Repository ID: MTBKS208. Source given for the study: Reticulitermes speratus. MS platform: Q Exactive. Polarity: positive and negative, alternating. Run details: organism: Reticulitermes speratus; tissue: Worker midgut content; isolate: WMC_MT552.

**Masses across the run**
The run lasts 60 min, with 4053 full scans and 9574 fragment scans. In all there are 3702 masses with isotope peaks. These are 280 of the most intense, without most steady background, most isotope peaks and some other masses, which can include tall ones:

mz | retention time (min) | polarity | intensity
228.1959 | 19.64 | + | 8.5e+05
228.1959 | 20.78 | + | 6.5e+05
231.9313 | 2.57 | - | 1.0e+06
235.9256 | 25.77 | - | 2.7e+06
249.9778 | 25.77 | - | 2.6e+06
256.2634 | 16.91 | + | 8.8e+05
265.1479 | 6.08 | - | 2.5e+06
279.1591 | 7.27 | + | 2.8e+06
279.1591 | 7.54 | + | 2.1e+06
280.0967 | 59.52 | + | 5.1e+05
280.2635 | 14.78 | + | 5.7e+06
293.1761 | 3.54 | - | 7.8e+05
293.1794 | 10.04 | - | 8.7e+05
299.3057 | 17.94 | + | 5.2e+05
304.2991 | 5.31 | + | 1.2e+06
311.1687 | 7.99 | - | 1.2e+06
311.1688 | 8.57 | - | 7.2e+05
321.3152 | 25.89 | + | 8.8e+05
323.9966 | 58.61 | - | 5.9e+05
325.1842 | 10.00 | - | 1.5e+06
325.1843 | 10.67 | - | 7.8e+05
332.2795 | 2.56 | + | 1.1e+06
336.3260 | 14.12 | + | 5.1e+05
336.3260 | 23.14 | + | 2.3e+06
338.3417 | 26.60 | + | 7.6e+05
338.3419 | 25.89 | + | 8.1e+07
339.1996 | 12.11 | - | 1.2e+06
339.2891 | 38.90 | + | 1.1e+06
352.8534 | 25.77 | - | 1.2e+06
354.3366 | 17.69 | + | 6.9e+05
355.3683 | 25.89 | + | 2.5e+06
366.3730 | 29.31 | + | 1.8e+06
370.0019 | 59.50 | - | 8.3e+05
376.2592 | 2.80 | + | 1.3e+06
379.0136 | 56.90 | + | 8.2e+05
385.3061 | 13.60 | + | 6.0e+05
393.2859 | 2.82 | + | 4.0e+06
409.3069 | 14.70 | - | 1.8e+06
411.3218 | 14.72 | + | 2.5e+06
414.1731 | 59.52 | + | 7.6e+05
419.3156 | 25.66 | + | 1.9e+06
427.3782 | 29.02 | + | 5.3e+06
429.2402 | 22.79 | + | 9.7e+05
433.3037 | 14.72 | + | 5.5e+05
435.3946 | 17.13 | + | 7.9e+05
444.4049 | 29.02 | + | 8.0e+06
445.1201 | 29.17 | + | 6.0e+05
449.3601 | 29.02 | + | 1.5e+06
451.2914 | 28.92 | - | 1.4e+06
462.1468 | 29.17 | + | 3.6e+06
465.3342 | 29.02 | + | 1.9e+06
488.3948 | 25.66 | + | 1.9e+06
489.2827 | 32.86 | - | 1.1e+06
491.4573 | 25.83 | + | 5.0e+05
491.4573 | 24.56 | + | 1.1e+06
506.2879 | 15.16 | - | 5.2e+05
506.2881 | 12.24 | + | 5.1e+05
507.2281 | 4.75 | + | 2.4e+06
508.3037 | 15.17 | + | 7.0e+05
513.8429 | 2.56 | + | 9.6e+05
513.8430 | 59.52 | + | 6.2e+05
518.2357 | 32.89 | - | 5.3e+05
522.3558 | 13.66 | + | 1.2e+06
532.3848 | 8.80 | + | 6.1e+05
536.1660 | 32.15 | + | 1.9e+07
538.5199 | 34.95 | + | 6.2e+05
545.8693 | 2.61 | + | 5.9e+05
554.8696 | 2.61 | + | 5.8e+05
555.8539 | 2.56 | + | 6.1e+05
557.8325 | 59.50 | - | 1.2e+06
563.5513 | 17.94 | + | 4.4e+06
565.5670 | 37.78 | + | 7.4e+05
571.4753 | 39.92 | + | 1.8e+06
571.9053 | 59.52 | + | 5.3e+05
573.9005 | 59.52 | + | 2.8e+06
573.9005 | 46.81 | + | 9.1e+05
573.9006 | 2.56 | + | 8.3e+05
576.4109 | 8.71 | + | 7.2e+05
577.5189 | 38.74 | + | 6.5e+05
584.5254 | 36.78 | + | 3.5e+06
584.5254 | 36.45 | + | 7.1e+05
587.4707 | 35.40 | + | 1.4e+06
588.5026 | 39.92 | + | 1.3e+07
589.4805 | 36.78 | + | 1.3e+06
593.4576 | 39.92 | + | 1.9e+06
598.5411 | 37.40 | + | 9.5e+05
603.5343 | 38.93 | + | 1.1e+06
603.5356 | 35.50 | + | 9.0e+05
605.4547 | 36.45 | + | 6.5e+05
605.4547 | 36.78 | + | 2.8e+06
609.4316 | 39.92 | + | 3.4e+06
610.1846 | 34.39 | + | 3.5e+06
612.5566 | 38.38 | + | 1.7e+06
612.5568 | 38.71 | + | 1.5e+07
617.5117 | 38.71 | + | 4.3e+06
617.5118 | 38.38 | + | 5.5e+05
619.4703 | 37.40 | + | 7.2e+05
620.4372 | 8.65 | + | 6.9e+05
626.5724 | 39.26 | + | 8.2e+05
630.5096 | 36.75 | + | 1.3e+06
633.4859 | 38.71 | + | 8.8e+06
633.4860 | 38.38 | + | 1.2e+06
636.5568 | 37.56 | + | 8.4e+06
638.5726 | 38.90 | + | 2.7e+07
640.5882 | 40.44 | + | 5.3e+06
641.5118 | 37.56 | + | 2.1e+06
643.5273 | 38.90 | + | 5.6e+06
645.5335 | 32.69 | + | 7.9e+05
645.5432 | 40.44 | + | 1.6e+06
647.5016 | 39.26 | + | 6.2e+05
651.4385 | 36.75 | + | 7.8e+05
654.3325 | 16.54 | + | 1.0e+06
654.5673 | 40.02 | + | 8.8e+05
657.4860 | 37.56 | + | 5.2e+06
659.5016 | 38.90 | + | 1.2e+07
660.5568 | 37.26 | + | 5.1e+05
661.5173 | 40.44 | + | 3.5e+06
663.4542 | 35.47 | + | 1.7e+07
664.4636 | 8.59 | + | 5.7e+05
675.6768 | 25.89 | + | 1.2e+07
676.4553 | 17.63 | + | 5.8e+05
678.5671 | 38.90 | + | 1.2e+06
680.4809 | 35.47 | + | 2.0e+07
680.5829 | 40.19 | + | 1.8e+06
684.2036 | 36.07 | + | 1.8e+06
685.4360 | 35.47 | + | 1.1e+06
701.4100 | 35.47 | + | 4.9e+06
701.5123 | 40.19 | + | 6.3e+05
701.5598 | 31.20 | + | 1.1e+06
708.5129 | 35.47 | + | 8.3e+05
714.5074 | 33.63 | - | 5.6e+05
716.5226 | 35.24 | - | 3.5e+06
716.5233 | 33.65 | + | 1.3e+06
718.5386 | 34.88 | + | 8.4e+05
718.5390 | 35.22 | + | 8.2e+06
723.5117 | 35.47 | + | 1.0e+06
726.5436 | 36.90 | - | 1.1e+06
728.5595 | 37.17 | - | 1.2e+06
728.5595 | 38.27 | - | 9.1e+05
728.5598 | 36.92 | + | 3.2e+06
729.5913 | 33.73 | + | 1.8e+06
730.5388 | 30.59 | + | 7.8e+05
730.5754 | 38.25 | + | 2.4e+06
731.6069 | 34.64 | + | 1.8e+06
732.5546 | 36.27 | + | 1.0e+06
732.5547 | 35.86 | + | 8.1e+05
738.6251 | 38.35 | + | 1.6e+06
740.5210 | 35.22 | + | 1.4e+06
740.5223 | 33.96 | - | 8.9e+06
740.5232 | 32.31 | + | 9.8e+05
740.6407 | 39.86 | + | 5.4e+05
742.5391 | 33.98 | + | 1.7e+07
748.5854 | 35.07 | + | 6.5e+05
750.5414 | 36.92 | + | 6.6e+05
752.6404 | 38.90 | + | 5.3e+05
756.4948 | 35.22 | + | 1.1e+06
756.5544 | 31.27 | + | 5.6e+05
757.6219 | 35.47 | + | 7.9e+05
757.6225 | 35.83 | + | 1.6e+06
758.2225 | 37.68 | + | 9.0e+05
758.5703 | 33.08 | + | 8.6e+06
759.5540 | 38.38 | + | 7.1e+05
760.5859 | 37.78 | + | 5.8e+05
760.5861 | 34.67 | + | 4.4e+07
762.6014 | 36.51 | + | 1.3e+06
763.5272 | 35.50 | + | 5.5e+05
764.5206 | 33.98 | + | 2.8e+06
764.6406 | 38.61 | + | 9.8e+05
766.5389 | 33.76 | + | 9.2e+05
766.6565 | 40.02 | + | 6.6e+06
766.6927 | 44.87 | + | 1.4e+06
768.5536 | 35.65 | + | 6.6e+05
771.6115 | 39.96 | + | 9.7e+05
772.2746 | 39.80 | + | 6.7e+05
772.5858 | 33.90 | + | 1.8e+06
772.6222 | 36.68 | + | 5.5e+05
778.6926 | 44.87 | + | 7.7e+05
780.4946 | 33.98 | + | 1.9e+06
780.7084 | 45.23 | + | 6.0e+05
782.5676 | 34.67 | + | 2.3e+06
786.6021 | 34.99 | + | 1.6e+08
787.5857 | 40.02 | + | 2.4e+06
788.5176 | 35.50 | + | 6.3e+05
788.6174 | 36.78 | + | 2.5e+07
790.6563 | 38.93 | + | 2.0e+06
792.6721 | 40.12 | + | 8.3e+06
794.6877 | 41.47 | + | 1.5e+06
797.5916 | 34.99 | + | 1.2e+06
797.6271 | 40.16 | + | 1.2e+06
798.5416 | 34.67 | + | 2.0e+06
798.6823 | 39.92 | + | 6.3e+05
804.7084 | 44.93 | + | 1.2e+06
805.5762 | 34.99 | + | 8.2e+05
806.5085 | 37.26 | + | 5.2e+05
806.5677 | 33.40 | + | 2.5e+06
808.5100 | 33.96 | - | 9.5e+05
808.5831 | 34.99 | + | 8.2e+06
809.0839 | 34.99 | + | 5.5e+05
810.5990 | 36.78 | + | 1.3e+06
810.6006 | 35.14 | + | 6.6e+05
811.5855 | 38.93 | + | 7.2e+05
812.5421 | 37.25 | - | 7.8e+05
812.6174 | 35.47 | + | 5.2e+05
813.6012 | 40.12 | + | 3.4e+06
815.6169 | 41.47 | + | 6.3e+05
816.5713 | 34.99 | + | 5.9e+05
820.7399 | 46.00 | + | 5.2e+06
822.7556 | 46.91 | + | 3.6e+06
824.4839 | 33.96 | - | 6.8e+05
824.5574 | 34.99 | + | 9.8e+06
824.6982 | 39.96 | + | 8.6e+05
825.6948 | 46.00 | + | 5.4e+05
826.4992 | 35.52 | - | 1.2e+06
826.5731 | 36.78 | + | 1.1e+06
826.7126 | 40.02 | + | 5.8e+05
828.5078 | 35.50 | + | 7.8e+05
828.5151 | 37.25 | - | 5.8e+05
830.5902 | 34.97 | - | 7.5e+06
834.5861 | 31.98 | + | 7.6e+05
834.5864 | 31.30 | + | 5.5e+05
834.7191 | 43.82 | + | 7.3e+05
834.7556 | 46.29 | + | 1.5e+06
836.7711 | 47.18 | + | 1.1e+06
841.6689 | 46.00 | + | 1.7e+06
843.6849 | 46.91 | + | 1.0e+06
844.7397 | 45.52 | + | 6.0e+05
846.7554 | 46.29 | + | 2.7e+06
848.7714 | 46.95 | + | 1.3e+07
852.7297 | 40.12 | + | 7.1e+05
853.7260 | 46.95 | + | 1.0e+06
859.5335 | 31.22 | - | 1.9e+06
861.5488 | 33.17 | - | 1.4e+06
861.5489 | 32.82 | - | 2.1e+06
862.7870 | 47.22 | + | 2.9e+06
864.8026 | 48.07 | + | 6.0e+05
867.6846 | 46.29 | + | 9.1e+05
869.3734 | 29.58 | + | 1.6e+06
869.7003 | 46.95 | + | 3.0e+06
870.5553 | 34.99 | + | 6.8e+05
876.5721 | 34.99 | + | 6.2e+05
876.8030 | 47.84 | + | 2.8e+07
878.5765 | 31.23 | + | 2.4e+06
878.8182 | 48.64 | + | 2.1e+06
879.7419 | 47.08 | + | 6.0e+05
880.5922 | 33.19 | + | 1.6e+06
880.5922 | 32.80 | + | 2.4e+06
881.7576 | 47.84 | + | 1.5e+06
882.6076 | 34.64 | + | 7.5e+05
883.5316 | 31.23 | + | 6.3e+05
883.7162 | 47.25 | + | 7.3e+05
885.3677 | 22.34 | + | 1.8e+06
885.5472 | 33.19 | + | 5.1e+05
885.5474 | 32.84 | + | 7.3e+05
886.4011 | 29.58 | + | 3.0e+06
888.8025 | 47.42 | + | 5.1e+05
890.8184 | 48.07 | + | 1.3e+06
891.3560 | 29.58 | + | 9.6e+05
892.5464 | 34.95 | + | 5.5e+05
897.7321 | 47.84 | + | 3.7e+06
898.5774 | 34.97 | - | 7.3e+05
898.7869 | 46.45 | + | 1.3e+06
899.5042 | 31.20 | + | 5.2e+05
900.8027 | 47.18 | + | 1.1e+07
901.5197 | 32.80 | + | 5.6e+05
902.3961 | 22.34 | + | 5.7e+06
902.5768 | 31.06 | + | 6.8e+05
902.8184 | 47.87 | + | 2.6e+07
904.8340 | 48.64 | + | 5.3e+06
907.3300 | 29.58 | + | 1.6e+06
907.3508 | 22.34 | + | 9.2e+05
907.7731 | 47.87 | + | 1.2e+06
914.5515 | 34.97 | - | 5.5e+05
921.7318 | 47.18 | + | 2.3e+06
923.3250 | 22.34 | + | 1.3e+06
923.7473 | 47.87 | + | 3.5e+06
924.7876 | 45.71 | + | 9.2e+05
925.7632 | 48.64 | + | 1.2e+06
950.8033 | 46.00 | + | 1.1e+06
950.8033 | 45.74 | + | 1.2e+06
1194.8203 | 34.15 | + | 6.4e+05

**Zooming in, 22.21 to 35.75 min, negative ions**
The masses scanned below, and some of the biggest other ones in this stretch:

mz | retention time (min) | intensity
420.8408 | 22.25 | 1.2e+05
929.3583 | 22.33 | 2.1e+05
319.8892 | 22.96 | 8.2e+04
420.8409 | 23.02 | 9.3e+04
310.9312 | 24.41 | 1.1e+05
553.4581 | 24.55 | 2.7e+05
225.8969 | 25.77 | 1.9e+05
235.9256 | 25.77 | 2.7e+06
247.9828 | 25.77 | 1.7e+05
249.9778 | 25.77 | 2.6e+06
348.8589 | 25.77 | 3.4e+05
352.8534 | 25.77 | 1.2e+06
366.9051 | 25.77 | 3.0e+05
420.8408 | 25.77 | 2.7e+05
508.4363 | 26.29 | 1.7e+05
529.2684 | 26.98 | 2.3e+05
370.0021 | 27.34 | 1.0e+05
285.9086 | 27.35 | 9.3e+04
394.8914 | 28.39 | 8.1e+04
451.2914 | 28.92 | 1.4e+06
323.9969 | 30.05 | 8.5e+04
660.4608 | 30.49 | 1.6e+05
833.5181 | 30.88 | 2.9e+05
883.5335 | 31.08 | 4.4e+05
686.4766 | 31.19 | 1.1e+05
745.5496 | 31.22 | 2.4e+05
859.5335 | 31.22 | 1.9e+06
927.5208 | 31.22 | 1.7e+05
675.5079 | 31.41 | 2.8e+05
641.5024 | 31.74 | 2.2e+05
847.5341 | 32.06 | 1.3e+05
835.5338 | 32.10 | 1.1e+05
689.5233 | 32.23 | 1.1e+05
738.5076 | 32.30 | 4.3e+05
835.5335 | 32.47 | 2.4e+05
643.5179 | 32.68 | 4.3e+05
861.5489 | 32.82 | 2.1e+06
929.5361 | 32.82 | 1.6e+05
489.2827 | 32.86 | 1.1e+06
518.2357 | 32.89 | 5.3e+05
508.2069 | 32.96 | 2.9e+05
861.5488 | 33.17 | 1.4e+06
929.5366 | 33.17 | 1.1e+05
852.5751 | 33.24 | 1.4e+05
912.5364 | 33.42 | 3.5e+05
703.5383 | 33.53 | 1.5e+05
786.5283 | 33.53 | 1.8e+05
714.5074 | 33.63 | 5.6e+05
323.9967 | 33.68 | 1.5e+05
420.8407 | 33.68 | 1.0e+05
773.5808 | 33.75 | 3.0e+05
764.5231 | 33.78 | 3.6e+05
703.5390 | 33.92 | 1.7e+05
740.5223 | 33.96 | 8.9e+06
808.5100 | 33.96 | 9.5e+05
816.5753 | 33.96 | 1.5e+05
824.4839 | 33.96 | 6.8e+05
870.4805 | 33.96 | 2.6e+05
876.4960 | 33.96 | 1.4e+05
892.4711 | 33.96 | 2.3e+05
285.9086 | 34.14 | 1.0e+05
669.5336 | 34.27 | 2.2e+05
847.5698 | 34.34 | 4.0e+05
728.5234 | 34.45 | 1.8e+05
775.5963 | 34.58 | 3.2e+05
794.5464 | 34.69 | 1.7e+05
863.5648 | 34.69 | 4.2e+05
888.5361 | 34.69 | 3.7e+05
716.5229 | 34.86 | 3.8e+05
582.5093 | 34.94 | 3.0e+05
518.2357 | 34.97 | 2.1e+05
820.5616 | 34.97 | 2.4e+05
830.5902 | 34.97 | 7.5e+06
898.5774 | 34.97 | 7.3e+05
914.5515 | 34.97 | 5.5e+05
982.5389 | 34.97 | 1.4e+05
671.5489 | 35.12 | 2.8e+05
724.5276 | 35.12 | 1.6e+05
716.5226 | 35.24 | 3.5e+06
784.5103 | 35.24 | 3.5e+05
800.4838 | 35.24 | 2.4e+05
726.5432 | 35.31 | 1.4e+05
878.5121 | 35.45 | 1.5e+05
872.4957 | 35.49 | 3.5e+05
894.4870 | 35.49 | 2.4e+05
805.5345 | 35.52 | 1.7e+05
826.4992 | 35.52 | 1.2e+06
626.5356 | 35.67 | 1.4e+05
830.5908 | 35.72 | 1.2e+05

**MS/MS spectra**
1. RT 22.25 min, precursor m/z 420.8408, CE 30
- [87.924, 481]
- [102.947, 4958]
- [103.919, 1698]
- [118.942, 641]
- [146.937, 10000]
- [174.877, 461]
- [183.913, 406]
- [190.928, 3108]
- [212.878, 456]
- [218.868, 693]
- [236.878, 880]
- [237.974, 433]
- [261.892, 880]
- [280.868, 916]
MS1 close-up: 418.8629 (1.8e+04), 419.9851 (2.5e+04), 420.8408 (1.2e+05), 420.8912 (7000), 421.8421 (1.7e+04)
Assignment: Likely inorganic or metal-containing ion. (p = 0.80)

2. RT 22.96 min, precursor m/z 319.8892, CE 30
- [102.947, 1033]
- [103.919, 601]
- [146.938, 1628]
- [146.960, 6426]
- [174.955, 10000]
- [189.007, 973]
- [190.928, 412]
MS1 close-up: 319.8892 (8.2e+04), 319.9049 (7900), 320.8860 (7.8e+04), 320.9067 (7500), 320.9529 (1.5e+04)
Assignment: Likely inorganic or metal-containing ion. (p = 0.80)

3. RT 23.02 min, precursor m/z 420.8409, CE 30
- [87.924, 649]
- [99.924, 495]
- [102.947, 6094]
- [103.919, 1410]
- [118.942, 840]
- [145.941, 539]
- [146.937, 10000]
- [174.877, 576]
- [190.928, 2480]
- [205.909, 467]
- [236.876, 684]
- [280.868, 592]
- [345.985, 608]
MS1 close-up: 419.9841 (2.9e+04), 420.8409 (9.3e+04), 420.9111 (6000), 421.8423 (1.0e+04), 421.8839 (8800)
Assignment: Likely inorganic or metal-containing ion. (p = 0.80)

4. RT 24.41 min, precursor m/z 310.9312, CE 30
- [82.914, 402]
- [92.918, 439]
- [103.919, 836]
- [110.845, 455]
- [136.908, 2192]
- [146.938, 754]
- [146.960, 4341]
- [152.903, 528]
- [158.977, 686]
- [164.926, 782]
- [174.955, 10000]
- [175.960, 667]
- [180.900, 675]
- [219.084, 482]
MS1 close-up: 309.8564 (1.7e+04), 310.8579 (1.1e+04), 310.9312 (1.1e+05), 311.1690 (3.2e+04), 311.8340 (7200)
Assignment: Likely inorganic or metal-containing ion. (p = 0.80)

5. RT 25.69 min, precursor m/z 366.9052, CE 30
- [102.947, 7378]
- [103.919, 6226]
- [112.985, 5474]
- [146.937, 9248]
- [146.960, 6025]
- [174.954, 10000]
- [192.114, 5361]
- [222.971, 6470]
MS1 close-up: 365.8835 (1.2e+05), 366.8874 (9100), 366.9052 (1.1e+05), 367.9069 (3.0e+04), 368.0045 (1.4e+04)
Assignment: Likely inorganic or metal-containing ion. (p = 0.65)

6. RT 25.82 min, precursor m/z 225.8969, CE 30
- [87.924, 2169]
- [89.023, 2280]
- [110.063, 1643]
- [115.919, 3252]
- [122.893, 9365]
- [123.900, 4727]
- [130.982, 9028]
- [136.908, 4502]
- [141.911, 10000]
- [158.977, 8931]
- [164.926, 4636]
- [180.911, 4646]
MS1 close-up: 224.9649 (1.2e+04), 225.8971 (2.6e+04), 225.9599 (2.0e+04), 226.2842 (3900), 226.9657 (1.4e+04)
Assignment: Likely inorganic or metal-containing ion. (p = 0.80)

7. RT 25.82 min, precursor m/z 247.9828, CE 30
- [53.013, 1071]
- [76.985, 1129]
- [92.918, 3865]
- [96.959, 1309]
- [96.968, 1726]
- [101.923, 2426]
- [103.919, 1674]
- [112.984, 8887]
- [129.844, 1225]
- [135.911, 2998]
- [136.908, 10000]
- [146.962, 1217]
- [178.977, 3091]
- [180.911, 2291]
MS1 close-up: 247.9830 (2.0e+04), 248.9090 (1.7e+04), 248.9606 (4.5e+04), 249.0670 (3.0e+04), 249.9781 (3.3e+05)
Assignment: Likely inorganic or metal-containing ion. (p = 0.80)

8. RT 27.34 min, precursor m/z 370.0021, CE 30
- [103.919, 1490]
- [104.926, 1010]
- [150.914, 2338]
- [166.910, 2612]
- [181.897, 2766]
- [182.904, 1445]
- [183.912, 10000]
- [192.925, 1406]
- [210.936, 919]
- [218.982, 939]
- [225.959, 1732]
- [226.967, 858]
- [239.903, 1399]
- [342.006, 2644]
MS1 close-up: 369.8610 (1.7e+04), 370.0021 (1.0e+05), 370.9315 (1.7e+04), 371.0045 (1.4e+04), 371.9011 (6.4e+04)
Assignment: Likely inorganic or metal-containing ion. (p = 0.80)

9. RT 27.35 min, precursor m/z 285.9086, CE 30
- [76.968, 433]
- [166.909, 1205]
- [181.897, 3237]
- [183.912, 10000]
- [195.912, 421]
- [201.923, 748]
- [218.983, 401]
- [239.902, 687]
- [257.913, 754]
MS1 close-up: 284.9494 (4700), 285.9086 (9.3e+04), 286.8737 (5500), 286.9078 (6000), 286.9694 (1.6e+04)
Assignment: Likely inorganic or metal-containing ion. (p = 0.80)

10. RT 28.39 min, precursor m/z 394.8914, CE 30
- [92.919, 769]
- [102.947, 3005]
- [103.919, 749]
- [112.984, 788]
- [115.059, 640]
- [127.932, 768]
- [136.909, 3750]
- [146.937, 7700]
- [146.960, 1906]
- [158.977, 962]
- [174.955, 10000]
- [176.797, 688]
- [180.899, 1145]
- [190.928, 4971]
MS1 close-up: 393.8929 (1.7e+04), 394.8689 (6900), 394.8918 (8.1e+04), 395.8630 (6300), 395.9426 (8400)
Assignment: Likely inorganic or metal-containing ion. (p = 0.80)

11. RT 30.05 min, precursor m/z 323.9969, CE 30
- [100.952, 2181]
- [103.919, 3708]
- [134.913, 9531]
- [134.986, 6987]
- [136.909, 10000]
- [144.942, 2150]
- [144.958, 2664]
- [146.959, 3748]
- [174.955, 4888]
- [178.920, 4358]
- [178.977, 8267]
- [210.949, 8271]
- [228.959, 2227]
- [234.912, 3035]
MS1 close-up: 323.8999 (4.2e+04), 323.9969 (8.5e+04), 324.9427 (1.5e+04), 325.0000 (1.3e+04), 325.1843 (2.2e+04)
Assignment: Likely inorganic or metal-containing ion. (p = 0.80)

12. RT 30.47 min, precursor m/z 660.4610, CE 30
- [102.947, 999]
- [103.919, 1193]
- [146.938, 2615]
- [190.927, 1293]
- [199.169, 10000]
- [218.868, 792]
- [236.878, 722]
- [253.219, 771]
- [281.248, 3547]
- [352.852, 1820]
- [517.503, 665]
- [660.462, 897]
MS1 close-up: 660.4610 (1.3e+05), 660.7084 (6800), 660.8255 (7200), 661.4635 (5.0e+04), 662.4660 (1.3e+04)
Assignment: The ion is C35H67NO8P-.

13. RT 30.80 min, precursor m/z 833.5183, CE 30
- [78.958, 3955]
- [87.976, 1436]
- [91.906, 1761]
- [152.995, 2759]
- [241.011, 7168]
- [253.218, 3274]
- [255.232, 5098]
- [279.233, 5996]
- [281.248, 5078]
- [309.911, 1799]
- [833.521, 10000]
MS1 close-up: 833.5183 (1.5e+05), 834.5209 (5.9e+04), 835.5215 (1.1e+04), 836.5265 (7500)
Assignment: Fragments are those of a phosphatidylinositol. Mass fits PI 34:2, C43H79O13P, as [M-H]-.
Peak formulas, by exact mass:
- 833.521 C43H78O13P- precursor
- 253.218 C16H29O2-

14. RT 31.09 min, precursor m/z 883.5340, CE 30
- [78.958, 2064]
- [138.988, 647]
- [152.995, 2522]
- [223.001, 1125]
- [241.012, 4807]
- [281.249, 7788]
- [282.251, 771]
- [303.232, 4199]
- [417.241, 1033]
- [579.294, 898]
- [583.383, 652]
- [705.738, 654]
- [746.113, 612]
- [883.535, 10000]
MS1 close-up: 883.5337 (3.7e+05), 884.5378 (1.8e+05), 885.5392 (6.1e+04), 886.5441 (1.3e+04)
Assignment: Lipid: PI 18:1_20:4 (C47H81O13P, [M-H]-).
Peak formulas, by exact mass:
- 883.535 C47H80O13P- precursor
- 417.241 C21H38O6P-
- 281.249 C18H33O2-
- 241.012 C6H10O8P-
- 223.001 C6H8O7P-

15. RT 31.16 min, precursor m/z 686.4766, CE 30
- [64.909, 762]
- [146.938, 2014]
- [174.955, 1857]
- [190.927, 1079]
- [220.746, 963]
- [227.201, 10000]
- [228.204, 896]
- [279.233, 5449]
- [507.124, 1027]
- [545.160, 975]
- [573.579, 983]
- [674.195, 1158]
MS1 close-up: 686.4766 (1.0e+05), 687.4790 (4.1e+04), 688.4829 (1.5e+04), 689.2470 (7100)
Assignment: The ion is C37H69NO8P-.

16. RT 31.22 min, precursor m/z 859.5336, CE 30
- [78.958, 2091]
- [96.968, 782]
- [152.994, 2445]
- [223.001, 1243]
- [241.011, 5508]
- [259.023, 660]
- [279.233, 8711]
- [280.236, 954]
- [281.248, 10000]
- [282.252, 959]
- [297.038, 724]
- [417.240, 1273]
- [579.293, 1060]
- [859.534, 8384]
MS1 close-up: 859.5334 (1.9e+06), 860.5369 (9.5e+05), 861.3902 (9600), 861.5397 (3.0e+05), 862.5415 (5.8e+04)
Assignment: PI 18:1_18:2, C45H81O13P, [M-H]-; phosphatidylinositol by its class-specific fragments.
Peak formulas, by exact mass:
- 859.534 C45H80O13P- precursor
- 259.023 C6H12O9P-

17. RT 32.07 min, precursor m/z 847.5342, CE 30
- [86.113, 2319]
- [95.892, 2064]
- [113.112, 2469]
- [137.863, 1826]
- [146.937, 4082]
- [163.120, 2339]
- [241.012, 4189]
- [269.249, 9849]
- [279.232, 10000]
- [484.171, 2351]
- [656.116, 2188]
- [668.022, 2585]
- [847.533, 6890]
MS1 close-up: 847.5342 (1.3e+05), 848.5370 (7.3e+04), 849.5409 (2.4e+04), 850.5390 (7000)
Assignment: Level 3: PI 17:0_18:2 | C44H81O13P | [M-H]-.
Peak formulas, by exact mass:
- 847.533 C44H80O13P- precursor
- 269.249 C17H33O2-
- 241.012 C6H10O8P-

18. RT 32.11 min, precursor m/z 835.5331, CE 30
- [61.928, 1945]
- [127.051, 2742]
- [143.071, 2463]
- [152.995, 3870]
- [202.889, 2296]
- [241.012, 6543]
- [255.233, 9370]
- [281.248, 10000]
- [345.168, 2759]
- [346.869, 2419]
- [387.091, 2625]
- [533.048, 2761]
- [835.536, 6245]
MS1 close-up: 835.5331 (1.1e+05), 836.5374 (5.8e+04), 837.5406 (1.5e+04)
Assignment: The fragments point to phosphatidylinositol: PI 16:0_18:1, C43H81O13P, [M-H]-.
Peak formulas, by exact mass:
- 835.536 C43H80O13P- precursor
- 255.233 C16H31O2-
- 241.012 C6H10O8P-
- 143.071 C7H11O3-

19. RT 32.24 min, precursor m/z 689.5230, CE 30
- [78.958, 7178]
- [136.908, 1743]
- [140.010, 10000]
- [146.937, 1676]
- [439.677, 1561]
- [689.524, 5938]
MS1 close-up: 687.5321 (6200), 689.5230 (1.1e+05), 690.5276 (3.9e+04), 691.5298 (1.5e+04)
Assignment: Ion formula probably C37H74N2O7P-.

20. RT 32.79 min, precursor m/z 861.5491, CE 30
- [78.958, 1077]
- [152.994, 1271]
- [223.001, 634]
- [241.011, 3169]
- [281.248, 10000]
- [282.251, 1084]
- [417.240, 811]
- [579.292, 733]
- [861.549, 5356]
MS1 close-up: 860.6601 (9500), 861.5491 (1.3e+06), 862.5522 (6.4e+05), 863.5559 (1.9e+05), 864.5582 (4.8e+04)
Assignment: Lipid: PI 18:1_18:1 (C45H83O13P, [M-H]-).

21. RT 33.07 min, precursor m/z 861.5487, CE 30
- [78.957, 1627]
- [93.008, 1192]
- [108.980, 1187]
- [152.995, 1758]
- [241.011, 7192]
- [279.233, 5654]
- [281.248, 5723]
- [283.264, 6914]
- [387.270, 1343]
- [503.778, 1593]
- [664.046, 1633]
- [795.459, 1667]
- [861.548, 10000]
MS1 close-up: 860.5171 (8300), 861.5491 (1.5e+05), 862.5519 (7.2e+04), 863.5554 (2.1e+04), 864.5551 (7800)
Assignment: Level 3: PI 36:2 | C45H83O13P | [M-H]-.
Peak formulas, by exact mass:
- 861.548 C45H82O13P- precursor
- 387.270 C28H35O-
- 283.264 C18H35O2-

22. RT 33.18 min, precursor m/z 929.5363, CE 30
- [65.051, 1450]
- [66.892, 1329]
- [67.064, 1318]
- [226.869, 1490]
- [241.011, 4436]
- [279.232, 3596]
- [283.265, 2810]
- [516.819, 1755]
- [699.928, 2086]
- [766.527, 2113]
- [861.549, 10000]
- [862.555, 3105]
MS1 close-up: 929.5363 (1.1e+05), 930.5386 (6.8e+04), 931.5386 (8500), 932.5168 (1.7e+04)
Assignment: Appears at about the same time as scan 21, and the two masses fit one molecule, C45H83O13P, as [M-H]- there and [M-H+HCOONa]- here. [M-H+HCOONa]- of PI 36:2, C45H83O13P. This ion alone may not settle the call. (p = 0.92).
Peak formulas, by exact mass:
- 766.527 C43H74O11-•
- 283.265 C18H35O2-
- 279.232 C16H32NaO2-
- 241.011 C4H11NaO8P-

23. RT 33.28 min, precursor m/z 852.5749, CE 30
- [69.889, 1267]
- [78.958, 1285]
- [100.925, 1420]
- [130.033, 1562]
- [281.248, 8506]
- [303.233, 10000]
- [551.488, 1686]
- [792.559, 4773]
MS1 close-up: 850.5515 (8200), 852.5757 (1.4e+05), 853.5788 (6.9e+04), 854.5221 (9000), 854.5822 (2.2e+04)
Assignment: [M+HCOO]- of PC 18:1_20:4, C46H82NO8P (rule-based lipid annotation).
Peak formulas, by exact mass:
- 792.559 C45H79NO8P- (loss of C2H4O2)

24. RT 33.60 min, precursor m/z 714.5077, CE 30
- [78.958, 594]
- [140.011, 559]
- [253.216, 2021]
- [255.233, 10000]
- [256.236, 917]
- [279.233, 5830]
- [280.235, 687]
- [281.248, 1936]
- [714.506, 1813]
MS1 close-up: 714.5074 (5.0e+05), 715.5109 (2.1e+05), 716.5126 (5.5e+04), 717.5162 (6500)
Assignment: Level 3: PE 16:0_18:2 | C39H74NO8P | [M-H]-.

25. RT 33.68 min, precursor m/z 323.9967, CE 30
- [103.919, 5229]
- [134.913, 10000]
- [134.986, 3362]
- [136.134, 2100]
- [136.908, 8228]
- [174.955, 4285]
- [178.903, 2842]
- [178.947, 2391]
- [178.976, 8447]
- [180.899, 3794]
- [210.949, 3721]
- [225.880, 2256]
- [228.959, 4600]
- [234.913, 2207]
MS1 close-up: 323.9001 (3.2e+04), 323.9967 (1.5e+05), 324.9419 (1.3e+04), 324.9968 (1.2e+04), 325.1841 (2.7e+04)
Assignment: Likely inorganic or metal-containing ion. (p = 0.80)

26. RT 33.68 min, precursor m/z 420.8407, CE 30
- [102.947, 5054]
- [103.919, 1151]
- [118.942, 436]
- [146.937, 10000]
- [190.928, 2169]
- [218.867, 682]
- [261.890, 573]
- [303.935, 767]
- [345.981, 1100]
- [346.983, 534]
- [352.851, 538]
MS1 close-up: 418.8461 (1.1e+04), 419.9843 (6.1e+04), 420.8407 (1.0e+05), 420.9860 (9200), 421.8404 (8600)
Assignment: Likely inorganic or metal-containing ion. (p = 0.80)

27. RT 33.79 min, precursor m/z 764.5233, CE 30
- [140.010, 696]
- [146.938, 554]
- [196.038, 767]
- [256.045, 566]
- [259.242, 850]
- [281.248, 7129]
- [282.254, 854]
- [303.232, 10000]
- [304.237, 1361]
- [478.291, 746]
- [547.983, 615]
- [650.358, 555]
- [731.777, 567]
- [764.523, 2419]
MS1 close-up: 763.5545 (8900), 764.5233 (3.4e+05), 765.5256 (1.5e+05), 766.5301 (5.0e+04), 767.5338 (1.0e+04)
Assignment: phosphatidylethanolamine; PE 18:1_20:4; C43H76NO8P; [M-H]-. Chain lengths come from the fragments; sn-positions and double-bond positions are open.
Peak formulas, by exact mass:
- 764.523 C43H75NO8P- precursor
- 196.038 C5H11NO5P-

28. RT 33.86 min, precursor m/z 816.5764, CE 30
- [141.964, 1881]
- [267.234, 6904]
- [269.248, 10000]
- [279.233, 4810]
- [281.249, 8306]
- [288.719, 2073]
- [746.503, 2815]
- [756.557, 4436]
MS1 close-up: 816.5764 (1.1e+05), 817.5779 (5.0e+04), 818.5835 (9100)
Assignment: [M+HCOO]- of PC 35:2, C43H82NO8P (rule-based lipid annotation).
Peak formulas, by exact mass:
- 756.557 C42H79NO8P- (loss of C2H4O2)
- 281.249 C18H33O2-
- 279.233 C18H31O2-
- 267.234 C17H31O2-

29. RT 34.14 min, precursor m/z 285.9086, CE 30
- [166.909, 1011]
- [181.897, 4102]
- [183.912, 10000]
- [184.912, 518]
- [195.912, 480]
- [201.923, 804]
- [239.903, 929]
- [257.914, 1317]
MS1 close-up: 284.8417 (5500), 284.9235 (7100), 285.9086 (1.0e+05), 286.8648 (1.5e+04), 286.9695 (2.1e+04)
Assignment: Likely inorganic or metal-containing ion. (p = 0.80)

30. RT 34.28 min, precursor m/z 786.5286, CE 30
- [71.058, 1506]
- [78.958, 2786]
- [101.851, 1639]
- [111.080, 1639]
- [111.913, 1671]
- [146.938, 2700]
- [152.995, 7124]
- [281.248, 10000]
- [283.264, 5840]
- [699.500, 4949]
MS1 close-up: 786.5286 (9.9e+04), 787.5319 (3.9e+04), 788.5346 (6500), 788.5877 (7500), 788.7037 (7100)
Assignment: PS 18:1_18:1, C42H78NO10P, [M-H]-; phosphatidylserine by its class-specific fragments. Double-bond positions are not determined.
Peak formulas, by exact mass:
- 699.500 C39H72O8P- (loss of C3H5NO2)

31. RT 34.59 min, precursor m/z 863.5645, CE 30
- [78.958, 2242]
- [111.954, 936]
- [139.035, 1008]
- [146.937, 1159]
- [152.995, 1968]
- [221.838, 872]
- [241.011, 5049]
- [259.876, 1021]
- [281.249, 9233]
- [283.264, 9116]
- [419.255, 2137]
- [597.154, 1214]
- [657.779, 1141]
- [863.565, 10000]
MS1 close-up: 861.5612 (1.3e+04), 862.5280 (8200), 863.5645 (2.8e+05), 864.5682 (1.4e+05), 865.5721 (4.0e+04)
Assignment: phosphatidylinositol; PI 18:0_18:1; C45H85O13P; [M-H]-.
Peak formulas, by exact mass:
- 863.565 C45H84O13P- precursor
- 281.249 C18H33O2-

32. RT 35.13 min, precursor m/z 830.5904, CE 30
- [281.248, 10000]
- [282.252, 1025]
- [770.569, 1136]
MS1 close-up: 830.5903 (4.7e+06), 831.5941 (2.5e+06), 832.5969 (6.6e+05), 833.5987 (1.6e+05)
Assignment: Fragments are those of a phosphatidylcholine. Mass fits PC 18:1_18:1, C44H84NO8P, as [M+HCOO]-.

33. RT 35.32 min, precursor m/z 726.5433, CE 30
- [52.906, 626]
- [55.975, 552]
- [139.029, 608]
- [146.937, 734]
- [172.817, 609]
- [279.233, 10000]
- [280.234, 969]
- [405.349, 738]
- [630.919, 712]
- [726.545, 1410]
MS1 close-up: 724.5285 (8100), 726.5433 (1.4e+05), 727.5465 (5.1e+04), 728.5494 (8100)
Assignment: The ion is C41H77NO7P-. A better scan would help confirm this.

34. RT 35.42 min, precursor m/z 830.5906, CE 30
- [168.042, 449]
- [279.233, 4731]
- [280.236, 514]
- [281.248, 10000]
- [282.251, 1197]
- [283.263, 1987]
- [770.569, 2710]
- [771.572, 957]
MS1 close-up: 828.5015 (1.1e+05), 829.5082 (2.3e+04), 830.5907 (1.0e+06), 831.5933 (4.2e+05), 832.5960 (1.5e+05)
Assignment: phosphatidylcholine; PC 18:1_18:1; C44H84NO8P; [M+HCOO]-. Chain lengths come from the fragments; sn-positions and double-bond positions are open.

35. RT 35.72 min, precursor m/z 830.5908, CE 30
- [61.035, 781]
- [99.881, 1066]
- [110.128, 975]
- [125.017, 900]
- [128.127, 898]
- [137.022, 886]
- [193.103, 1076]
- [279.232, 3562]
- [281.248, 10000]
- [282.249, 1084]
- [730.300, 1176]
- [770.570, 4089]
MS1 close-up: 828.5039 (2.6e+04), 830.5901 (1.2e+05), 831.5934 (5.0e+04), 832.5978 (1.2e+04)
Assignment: Lipid: PC 18:1_18:1 (C44H84NO8P, [M+HCOO]-).
Peak formulas, by exact mass:
- 193.103 C15H13-

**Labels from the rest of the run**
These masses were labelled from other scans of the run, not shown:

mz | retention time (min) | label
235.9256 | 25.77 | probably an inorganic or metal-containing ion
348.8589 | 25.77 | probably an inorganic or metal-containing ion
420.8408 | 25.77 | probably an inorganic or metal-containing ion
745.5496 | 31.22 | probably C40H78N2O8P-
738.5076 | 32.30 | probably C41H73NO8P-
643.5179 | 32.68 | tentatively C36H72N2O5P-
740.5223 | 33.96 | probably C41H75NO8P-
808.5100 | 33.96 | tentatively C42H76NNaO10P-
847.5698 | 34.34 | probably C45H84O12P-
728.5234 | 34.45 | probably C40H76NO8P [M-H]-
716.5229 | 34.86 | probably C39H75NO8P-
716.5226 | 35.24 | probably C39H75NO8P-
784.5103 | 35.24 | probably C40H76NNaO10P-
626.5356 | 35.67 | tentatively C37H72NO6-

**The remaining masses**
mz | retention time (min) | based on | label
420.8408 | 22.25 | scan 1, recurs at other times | probably an inorganic or metal-containing ion (perhaps background, or a peak's tail)
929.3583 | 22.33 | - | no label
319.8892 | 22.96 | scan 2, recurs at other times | probably an inorganic or metal-containing ion (perhaps background, or a peak's tail)
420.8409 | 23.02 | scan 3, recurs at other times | probably an inorganic or metal-containing ion (perhaps background, or a peak's tail)
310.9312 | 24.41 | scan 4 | probably an inorganic or metal-containing ion
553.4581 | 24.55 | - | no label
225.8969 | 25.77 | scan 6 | probably an inorganic or metal-containing ion
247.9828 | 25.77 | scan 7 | probably an inorganic or metal-containing ion
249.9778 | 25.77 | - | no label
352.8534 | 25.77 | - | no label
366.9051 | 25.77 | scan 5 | probably an inorganic or metal-containing ion
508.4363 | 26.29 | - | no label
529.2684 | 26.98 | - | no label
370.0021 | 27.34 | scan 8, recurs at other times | probably an inorganic or metal-containing ion (perhaps background, or a peak's tail)
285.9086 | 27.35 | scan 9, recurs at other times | probably an inorganic or metal-containing ion (perhaps background, or a peak's tail)
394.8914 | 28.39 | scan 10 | probably an inorganic or metal-containing ion
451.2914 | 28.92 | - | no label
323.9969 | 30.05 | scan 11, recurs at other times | probably an inorganic or metal-containing ion (perhaps background, or a peak's tail)
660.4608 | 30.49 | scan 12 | probably C35H67NO8P-
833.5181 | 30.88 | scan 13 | PI 34:2, C43H79O13P [M-H]-
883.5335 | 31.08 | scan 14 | PI 18:1_20:4, C47H81O13P [M-H]-
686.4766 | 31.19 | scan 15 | probably C37H69NO8P-
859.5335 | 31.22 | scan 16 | PI 18:1_18:2, C45H81O13P [M-H]-
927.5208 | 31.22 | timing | probably [M-H+HCOONa]- of the molecule that gives 859.5335 (PI 18:1_18:2)
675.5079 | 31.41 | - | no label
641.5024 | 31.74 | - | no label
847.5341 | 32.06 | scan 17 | PI 17:0_18:2, C44H81O13P [M-H]-
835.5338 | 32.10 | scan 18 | PI 16:0_18:1, C43H81O13P [M-H]-
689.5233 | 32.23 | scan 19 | tentatively C37H74N2O7P-
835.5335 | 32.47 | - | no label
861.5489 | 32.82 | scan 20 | PI 18:1_18:1, C45H83O13P [M-H]-
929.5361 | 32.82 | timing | probably [M-H+HCOONa]- of the molecule that gives 861.5489 (PI 18:1_18:1)
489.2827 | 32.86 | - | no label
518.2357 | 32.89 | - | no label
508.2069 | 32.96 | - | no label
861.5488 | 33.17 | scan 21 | PI 36:2, C45H83O13P [M-H]-
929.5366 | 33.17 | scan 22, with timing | probably [M-H+HCOONa]- of the molecule that gives 861.5488 (PI 36:2)
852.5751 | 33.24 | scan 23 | PC 18:1_20:4, C46H82NO8P [M+HCOO]-
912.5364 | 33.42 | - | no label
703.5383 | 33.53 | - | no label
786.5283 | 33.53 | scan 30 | PS 18:1_18:1, C42H78NO10P [M-H]-
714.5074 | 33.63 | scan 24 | PE 16:0_18:2, C39H74NO8P [M-H]-
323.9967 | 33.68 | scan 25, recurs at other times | probably an inorganic or metal-containing ion (perhaps background, or a peak's tail)
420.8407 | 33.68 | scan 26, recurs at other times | probably an inorganic or metal-containing ion (perhaps background, or a peak's tail)
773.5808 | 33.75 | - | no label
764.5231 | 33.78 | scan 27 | PE 18:1_20:4, C43H76NO8P [M-H]-
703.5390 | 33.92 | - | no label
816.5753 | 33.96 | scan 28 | PC 35:2, C43H82NO8P [M+HCOO]-
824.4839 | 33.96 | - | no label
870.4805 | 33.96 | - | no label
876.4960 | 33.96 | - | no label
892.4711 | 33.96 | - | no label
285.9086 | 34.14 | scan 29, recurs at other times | probably an inorganic or metal-containing ion (perhaps background, or a peak's tail)
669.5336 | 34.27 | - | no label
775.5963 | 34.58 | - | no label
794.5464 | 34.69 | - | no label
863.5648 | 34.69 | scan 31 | PI 18:0_18:1, C45H85O13P [M-H]-
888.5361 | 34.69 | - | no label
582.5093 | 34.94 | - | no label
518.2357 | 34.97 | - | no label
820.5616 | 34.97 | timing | probably [M+Cl]- of the molecule that gives 830.5902 (PC 18:1_18:1)
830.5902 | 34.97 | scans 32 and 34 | PC 18:1_18:1, C44H84NO8P [M+HCOO]-
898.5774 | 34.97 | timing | probably [M+HCOO+HCOONa]- of the molecule that gives 830.5902 (PC 18:1_18:1)
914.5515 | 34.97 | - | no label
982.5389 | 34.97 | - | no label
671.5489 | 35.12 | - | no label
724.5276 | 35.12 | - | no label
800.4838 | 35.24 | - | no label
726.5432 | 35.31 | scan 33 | probably C41H77NO7P-
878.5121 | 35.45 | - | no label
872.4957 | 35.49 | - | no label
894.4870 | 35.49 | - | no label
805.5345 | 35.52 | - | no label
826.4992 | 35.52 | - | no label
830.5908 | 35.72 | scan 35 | PC 18:1_18:1, C44H84NO8P [M+HCOO]-

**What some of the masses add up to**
- At 31.22 min, 2 masses probably come from one molecule, PI 18:1_18:2 (C45H81O13P): 859.5335 [M-H]- and 927.5208 [M-H+HCOONa]-.
- At 32.82 min, 2 masses probably come from one molecule, PI 18:1_18:1 (C45H83O13P): 861.5489 [M-H]- and 929.5361 [M-H+HCOONa]-.
- At 33.17 min, 2 masses probably come from one molecule, PI 36:2 (C45H83O13P): 861.5488 [M-H]- and 929.5366 [M-H+HCOONa]-.
- At 34.97 min, 3 masses probably come from one molecule, PC 18:1_18:1 (C44H84NO8P): 830.5902 [M+HCOO]-, 820.5616 [M+Cl]- and 898.5774 [M+HCOO+HCOONa]-.